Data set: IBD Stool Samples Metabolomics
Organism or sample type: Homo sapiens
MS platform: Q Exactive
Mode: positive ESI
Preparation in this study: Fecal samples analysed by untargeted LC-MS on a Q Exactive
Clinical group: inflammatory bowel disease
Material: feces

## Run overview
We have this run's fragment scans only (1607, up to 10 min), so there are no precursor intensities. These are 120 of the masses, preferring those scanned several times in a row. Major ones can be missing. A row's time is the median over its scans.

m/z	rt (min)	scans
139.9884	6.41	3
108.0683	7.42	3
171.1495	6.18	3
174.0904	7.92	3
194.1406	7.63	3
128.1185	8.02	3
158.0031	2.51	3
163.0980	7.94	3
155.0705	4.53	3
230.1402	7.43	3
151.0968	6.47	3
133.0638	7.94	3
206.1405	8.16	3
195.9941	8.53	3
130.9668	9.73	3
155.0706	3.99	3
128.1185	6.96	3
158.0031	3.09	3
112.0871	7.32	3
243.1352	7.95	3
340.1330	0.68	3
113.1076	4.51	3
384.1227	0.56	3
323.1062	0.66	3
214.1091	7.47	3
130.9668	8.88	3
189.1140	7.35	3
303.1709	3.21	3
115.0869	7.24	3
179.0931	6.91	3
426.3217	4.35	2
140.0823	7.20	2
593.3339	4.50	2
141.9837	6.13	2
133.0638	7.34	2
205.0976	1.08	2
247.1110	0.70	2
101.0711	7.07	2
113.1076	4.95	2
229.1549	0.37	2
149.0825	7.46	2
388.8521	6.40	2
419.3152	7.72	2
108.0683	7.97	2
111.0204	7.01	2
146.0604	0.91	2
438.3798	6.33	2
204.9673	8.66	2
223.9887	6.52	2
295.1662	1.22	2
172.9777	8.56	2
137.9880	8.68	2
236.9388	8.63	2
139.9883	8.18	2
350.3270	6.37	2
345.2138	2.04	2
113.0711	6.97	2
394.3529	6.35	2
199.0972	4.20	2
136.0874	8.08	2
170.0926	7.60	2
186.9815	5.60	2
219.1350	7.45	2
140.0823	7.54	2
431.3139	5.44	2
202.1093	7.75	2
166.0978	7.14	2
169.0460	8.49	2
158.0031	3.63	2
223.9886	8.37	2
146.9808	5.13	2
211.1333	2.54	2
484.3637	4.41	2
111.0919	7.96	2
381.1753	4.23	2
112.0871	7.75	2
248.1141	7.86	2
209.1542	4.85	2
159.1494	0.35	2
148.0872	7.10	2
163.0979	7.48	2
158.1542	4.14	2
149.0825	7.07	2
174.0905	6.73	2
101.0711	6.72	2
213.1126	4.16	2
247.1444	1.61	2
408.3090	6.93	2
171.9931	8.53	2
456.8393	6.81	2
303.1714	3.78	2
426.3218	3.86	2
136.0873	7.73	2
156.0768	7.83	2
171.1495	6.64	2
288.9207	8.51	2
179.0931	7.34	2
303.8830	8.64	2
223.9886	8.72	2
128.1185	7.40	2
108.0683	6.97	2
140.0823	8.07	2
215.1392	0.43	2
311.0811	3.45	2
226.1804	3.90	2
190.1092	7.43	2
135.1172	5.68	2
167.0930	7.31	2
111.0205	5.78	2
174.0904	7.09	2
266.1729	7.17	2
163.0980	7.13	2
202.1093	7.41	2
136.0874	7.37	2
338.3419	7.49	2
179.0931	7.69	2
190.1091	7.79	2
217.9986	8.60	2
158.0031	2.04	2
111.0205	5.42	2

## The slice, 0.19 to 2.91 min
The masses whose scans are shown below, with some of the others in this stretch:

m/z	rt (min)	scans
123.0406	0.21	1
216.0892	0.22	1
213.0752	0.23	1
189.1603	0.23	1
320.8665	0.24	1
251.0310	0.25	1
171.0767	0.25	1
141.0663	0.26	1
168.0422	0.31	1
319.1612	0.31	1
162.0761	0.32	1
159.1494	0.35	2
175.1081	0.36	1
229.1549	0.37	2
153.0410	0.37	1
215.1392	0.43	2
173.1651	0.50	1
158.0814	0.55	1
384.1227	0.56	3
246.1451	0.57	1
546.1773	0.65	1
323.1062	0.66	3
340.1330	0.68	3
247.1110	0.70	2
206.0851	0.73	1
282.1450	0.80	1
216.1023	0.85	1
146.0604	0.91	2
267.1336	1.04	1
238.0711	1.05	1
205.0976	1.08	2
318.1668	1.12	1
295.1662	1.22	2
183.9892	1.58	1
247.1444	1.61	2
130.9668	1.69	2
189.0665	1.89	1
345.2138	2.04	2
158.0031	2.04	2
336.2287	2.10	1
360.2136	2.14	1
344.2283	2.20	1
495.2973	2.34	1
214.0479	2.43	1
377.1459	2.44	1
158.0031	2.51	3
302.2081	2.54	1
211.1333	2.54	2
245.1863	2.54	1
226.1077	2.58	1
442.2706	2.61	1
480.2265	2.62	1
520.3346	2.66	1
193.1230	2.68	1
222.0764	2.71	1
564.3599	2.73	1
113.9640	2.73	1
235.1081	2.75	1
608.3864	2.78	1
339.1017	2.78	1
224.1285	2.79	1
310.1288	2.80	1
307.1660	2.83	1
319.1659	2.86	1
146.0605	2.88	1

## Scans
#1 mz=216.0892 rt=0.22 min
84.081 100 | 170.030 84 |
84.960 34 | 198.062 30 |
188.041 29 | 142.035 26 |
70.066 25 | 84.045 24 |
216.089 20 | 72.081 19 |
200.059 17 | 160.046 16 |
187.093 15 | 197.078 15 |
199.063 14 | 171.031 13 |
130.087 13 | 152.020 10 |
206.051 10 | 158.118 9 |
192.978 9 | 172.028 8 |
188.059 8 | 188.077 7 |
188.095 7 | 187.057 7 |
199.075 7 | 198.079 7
Small ions: 84.081 C5H10N+, 84.045 C4H6NO+, 72.081 C4H10N+, 70.066 C4H8N+. Often a marker: 84.081 (lysine or pipecolate immonium), 84.045 (glutamate or glutamine fragment), 70.066 (proline immonium); isomers are possible. No formula scored well. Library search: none.

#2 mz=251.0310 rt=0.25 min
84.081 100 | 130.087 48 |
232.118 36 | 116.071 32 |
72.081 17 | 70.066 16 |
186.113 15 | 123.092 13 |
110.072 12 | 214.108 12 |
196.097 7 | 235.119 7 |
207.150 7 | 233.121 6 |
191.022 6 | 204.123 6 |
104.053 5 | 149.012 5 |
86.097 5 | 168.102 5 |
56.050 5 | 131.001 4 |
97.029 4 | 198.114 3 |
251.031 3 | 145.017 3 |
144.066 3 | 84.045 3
No formula scored well. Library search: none.

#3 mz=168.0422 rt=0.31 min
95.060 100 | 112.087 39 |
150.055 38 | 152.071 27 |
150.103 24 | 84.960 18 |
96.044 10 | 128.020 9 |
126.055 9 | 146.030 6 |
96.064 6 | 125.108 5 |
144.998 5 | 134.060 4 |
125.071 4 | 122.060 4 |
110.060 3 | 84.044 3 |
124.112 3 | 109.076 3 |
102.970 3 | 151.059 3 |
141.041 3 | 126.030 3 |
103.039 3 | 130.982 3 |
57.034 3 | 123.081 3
Composition C6H11KNO2+; not identified further. Another ion of the same compound would help confirm this. Some main peaks are unassigned, so the spectrum may be mixed.

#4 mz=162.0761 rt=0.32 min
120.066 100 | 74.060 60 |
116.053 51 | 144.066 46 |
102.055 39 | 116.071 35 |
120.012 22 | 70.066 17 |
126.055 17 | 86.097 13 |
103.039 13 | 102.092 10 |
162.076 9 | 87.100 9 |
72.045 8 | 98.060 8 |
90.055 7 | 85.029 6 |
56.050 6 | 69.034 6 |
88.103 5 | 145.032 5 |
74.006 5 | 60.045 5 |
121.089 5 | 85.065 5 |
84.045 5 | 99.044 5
Likely formula C6H11NO4 ([M+H]+, ion C6H12NO4+). Class: Carboxylic acids and derivatives.
Assigned peaks: 56.050: C3H6N+; 60.045: C2H6NO+; 69.034: C4H5O+; 70.066: C4H8N+; 72.045: C3H6NO+; 74.060: C3H8NO+; 84.045: C4H6NO+; 85.029: C4H5O2+; 85.065: C5H9O+; 90.055: C3H8NO2+; 98.060: C5H8NO+; 99.044: C5H7O2+; 102.055: C4H8NO2+; 103.039: C4H7O3+; 116.071: C5H10NO2+; 120.066: C4H10NO3+; 126.055: C6H8NO2+; 144.066: C6H10NO3+; 162.076: precursor
Chance of each structure for C6H11NO4 [M+H]+: N-acetyl-threonine, CC(=O)NC(C(=O)O)C(C)O (32%); not listed (68%)

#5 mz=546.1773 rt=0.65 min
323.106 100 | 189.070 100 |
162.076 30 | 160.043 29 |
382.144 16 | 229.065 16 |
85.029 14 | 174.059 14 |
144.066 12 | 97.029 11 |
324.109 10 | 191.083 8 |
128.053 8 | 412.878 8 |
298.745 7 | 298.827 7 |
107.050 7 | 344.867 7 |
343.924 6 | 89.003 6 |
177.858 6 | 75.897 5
Small ions: 162.076 C6H12NO4+, 144.066 C6H10NO3+, 107.050 C7H7O+, 97.029 C5H5O2+, 85.029 C4H5O2+. No formula scored well. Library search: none.

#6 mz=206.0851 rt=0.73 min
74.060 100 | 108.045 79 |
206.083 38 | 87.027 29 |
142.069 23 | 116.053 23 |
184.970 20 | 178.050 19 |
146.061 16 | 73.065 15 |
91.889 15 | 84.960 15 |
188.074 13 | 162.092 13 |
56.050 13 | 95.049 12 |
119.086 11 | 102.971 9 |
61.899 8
Likely formula C8H15NO3S ([M+H]+, ion C8H16NO3S+). Class: Carboxylic acids and derivatives. This scan alone may not settle the call.
Assigned peaks: 56.050: C3H6N+; 73.065: C4H9O+; 74.060: C3H8NO+; 87.027: C4H7S+; 95.049: C6H7O+; 108.045: C6H6NO+; 116.053: C5H10NS+; 142.069: C7H12NS+; 188.074: C8H14NO2S+; 206.083: precursor
Chance of each structure for C8H15NO3S [M+H]+: CC(O)C1NC(C(=O)O)C(C)(C)S1 (in silico) (9%); CC1(CO)NC(C(=O)O)C(C)(C)S1 (in silico) (3%); not listed (88%)

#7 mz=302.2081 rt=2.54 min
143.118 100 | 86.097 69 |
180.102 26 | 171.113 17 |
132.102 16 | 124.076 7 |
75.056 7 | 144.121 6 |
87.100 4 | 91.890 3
Likely formula C14H27N3O4 ([M+H]+, ion C14H28N3O4+).
Assigned peaks: 75.056: C2H7N2O+; 86.097: C5H12N+; 124.076: C7H10NO+; 132.102: C6H14NO2+; 143.118: C7H15N2O+; 171.113: C8H15N2O2+
Chance of each structure for C14H27N3O4 [M+H]+: Gly-Ile-Ile, CCC(C)C(NC(=O)C(NC(=O)CN)C(C)CC)C(=O)O (17%); Gly-Leu-Ile, CCC(C)C(NC(=O)C(CC(C)C)NC(=O)CN)C(=O)O (5%); Gly-Ile-Leu, CCC(C)C(NC(=O)CN)C(=O)NC(CC(C)C)C(=O)O (4%); not listed (74%)

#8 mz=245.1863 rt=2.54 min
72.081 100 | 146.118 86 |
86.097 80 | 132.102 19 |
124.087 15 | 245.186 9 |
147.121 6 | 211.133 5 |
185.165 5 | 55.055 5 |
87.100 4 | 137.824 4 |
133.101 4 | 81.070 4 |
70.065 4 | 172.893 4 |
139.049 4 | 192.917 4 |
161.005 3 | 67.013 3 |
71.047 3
Likely formula C12H24N2O3 ([M+H]+, ion C12H25N2O3+). Class: Carboxylic acids and derivatives.
Assigned peaks: 55.055: C4H7+; 72.081: C4H10N+; 81.070: C6H9+; 86.097: C5H12N+; 132.102: C6H14NO2+; 133.101: C10H13+; 146.118: C7H16NO2+; 185.165: C10H21N2O+; 245.186: precursor

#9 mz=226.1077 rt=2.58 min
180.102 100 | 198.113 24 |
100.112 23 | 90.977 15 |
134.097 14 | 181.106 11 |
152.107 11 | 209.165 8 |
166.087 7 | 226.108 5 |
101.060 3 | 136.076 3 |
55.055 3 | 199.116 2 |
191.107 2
Composition C11H16NO4+; not identified further.
Assigned peaks: 134.097: C9H12N+; 152.107: C9H14NO+; 166.087: C9H12NO2+; 180.102: C10H14NO2+; 198.113: C10H16NO3+; 226.108: precursor

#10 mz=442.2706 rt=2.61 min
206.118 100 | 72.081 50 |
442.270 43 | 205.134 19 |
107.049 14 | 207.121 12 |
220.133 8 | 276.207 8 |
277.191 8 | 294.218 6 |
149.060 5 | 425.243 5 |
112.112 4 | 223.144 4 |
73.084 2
Likely formula C25H35N3O4 ([M+H]+, ion C25H36N3O4+). Class: Phenols.
Assigned peaks: 72.081: C4H10N+; 107.049: C7H7O+; 112.112: C7H14N+; 149.060: C9H9O2+; 205.134: C12H17N2O+; 206.118: C12H16NO2+; 220.133: C13H18NO2+; 276.207: C16H26N3O+; 277.191: C16H25N2O2+; 294.218: C16H28N3O2+; 425.243: C25H33N2O4+; 442.270: precursor
Chance of each structure for C25H35N3O4 [M+H]+: NCCCCN(CCCNC(=O)CCc1ccc(O)cc1)C(=O)CCc1ccc(O)cc1 (in silico) (17%); O=C(CCc1ccc(O)cc1)NCCCCNCCCNC(=O)CCc1ccc(O)cc1 (in silico) (3%); not listed (80%)

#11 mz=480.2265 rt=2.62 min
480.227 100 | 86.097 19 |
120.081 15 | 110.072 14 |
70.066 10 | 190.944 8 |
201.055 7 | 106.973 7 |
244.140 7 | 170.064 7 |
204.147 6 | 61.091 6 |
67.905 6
Elutes with scan 10, and together they fit one molecule, C25H35N3O4, as [M+H]+ there and [M+K]+ here. That would make the ion C25H35KN3O4+.
Assigned peaks: 70.066: C4H8N+; 86.097: C5H12N+; 110.072: C5H8N3+; 120.081: C8H10N+; 201.055: C12H9O3+; 480.227: precursor

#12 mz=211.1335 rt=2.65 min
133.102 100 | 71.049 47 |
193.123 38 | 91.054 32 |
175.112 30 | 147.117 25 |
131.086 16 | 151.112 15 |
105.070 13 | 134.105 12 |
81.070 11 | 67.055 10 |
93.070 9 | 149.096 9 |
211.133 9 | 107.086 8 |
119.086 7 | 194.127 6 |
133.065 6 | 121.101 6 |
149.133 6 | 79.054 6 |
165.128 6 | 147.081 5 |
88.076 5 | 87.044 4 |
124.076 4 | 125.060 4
Likely formula C12H18O3 ([M+H]+, ion C12H19O3+).
Assigned peaks: 67.055: C5H7+; 71.049: C4H7O+; 79.054: C6H7+; 81.070: C6H9+; 87.044: C4H7O2+; 91.054: C7H7+; 93.070: C7H9+; 105.070: C8H9+; 107.086: C8H11+; 119.086: C9H11+; 121.101: C9H13+; 125.060: C7H9O2+; 131.086: C10H11+; 133.065: C9H9O+; 133.102: C10H13+; 147.081: C10H11O+; 147.117: C11H15+; 149.096: C10H13O+; 149.133: C11H17+; 151.112: C10H15O+; 165.128: C11H17O+; 175.112: C12H15O+; 193.123: C12H17O2+; 211.133: precursor
Chance of each structure for C12H18O3 [M+H]+: Jasmonic acid, CCC=CCC1C(=O)CCC1CC(=O)O (40%); not listed (60%)

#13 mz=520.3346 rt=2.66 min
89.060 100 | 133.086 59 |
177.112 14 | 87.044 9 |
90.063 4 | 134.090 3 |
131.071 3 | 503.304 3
Level 2: undecaethylene glycol | C22H46O12 | [M+NH4]+ | OCCOCCOCCOCCOCCOCCOCCOCCOCCOCCOCCO. Belongs to Organic oxygen compounds > Organooxygen compounds.
Assigned peaks: 87.044: C4H7O2+; 89.060: C4H9O2+ (piece *CCOCCO); 131.071: C6H11O3+; 133.086: C6H13O3+ (piece *CCOCCOCCO); 177.112: C8H17O4+ (piece *CCOCCOCCOCCO)

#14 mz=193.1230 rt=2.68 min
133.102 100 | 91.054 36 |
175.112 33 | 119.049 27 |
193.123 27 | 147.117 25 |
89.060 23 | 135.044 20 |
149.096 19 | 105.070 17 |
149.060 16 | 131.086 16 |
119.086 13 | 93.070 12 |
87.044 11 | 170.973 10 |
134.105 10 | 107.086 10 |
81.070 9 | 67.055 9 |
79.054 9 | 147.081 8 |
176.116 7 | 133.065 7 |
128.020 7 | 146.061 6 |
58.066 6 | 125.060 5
Composition C12H17O2+; not identified further.
Assigned peaks: 67.055: C5H7+; 79.054: C6H7+; 81.070: C6H9+; 87.044: C4H7O2+; 91.054: C7H7+; 93.070: C7H9+; 105.070: C8H9+; 107.086: C8H11+; 119.049: C8H7O+; 119.086: C9H11+; 125.060: C7H9O2+; 131.086: C10H11+; 133.065: C9H9O+; 133.102: C10H13+; 135.044: C8H7O2+; 147.081: C10H11O+; 147.117: C11H15+; 149.060: C9H9O2+; 149.096: C10H13O+; 175.112: C12H15O+; 193.123: precursor

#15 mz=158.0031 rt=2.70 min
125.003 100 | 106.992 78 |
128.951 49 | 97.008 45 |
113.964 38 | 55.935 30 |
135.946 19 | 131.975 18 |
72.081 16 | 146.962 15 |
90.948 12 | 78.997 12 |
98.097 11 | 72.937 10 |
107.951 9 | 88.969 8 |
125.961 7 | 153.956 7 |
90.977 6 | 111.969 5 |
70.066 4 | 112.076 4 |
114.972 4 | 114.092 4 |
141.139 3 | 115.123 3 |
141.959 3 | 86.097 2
No formula scored well. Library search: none.

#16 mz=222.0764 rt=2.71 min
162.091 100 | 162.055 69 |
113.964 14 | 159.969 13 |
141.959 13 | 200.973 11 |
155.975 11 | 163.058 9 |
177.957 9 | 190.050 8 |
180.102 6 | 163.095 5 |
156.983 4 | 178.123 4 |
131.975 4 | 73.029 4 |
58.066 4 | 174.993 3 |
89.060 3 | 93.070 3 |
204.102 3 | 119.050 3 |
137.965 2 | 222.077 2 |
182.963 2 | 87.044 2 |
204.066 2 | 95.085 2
Ion formula probably C11H12NO4+.
Assigned peaks: 162.055: C9H8NO2+; 190.050: C10H8NO3+; 222.077: precursor

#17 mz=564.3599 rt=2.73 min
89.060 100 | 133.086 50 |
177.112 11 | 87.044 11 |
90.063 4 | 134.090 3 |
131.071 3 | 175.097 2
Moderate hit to dodecaethylene glycol, OCCOCCOCCOCCOCCOCCOCCOCCOCCOCCOCCOCCO; C24H50O13 as [M+NH4]+. The formula is firmer than the structure. Class: Organooxygen compounds.
Assigned peaks: 87.044: C4H7O2+; 89.060: C4H9O2+; 131.071: C6H11O3+; 133.086: C6H13O3+; 175.097: C8H15O4+; 177.112: C8H17O4+

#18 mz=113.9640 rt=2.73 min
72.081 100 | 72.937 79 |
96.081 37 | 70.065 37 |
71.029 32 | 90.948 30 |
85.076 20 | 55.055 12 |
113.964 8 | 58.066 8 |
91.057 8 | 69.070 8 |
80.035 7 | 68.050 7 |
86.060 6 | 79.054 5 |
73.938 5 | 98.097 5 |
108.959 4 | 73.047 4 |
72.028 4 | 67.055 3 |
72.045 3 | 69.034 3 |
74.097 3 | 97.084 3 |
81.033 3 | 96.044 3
No formula scored well. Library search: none.

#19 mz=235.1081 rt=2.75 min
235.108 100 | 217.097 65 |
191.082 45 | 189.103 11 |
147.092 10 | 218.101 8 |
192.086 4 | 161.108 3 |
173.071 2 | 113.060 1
Composition C12H15N2O3+; not identified further.
Assigned peaks: 147.092: C9H11N2+; 161.108: C10H13N2+; 189.103: C11H13N2O+; 191.082: C10H11N2O2+; 217.097: C12H13N2O2+; 235.108: precursor

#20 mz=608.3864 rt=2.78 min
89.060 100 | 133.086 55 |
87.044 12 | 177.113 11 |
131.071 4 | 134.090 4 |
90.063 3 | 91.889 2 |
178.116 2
Tentative: HO-PEG13-OH (C26H54O14, [M+NH4]+), C(COCCOCCOCCOCCOCCOCCO)OCCOCCOCCOCCOCCOCCO, or a close isomer.
Assigned peaks: 87.044: C4H7O2+; 89.060: C4H9O2+; 133.086: C6H13O3+; 177.113: C8H17O4+

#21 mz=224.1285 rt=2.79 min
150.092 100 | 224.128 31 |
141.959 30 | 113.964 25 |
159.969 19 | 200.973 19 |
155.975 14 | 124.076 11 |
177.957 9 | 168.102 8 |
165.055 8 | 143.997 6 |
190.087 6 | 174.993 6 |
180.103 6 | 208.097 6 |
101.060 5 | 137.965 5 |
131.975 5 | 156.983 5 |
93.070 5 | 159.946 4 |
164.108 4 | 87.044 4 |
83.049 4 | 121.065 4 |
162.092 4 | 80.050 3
Composition C12H18NO3+; not identified further.
Assigned peaks: 93.070: C7H9+; 101.060: C5H9O2+; 124.076: C7H10NO+; 150.092: C9H12NO+; 164.108: C10H14NO+; 165.055: C9H9O3+; 168.102: C9H14NO2+; 180.103: C10H14NO2+; 190.087: C11H12NO2+; 208.097: C11H14NO3+; 224.128: precursor

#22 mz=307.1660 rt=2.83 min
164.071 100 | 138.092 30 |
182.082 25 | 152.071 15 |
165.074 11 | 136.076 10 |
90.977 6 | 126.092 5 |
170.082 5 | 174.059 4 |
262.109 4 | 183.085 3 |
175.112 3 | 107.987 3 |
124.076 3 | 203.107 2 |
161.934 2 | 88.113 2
Composition C16H23N2O4+; not identified further.
Assigned peaks: 126.092: C7H12NO+; 136.076: C8H10NO+; 138.092: C8H12NO+; 152.071: C8H10NO2+; 164.071: C9H10NO2+; 170.082: C8H12NO3+; 182.082: C9H12NO3+

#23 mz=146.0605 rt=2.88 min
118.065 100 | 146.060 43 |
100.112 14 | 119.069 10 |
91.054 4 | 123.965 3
Composition C9H8NO+; not identified further. Class: Indoles and derivatives.
Assigned peaks: 118.065: C8H8N+; 146.060: precursor

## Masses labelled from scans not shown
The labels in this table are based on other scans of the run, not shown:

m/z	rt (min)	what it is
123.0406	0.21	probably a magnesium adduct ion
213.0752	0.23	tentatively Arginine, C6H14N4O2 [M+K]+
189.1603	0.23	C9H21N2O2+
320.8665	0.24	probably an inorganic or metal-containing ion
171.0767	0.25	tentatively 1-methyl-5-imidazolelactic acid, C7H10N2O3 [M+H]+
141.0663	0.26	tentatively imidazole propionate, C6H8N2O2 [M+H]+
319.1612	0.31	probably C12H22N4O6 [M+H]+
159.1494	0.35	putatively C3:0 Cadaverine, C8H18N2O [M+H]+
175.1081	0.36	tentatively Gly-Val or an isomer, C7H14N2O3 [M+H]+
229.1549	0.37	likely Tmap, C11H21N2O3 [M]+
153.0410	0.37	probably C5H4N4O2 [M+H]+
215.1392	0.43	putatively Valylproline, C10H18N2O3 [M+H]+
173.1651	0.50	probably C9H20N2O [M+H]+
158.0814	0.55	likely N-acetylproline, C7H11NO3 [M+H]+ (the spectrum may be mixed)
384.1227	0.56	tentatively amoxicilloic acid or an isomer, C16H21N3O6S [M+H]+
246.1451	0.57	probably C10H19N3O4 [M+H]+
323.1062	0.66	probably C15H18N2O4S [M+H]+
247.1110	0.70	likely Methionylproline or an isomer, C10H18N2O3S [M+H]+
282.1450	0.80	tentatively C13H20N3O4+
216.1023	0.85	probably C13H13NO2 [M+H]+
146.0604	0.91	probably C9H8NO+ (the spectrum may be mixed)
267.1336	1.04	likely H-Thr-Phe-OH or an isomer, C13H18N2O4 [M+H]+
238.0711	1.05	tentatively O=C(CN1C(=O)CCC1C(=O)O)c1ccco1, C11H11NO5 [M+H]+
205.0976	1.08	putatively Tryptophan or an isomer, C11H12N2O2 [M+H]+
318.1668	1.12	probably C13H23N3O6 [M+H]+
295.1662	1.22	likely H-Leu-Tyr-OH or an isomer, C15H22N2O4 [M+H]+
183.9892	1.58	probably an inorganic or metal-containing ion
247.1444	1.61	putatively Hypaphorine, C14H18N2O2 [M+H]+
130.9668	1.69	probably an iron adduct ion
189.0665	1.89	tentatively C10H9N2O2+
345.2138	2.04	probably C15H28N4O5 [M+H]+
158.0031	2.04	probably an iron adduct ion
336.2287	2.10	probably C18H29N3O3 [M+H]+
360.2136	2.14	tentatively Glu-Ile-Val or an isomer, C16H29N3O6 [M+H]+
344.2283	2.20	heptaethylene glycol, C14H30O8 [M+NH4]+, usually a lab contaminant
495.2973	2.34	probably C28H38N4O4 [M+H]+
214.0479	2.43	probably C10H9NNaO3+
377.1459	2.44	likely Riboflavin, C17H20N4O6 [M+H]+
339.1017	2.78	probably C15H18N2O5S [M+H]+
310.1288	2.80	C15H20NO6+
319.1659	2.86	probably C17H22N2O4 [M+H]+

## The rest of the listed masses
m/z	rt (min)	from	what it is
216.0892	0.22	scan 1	unknown
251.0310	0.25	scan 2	unknown
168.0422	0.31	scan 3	probably C6H11KNO2+ (the spectrum may be mixed)
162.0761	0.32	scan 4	probably C6H11NO4 [M+H]+
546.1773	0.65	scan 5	unknown
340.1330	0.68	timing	probably [M+NH4]+ of the molecule that gives 323.1062 (C15H18N2O4S)
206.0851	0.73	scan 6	probably C8H15NO3S [M+H]+
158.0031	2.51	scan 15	unknown
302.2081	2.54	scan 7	probably C14H27N3O4 [M+H]+
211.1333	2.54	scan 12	probably C12H18O3 [M+H]+
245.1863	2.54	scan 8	probably C12H24N2O3 [M+H]+
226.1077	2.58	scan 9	C11H16NO4+
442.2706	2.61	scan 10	probably C25H35N3O4 [M+H]+
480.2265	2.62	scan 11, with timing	probably [M+K]+ of the molecule that gives 442.2706 (C25H35N3O4)
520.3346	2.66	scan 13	putatively undecaethylene glycol, C22H46O12 [M+NH4]+, usually a lab contaminant
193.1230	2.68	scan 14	C12H17O2+
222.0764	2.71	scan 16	tentatively C11H12NO4+
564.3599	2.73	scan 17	tentatively dodecaethylene glycol or an isomer, C24H50O13 [M+NH4]+, usually a lab contaminant
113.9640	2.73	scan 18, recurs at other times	unknown (perhaps background, or a peak's tail)
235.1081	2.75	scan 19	C12H15N2O3+
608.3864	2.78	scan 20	tentatively HO-PEG13-OH or an isomer, C26H54O14 [M+NH4]+, usually a lab contaminant
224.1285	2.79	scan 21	C12H18NO3+
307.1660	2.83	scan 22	C16H23N2O4+
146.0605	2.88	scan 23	C9H8NO+

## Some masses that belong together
- At 0.66 min, 2 masses probably come from one molecule, C15H18N2O4S: 323.1062 [M+H]+ and 340.1330 [M+NH4]+.
- At 2.61 min, 2 masses probably come from one molecule, C25H35N3O4: 442.2706 [M+H]+ and 480.2265 [M+K]+.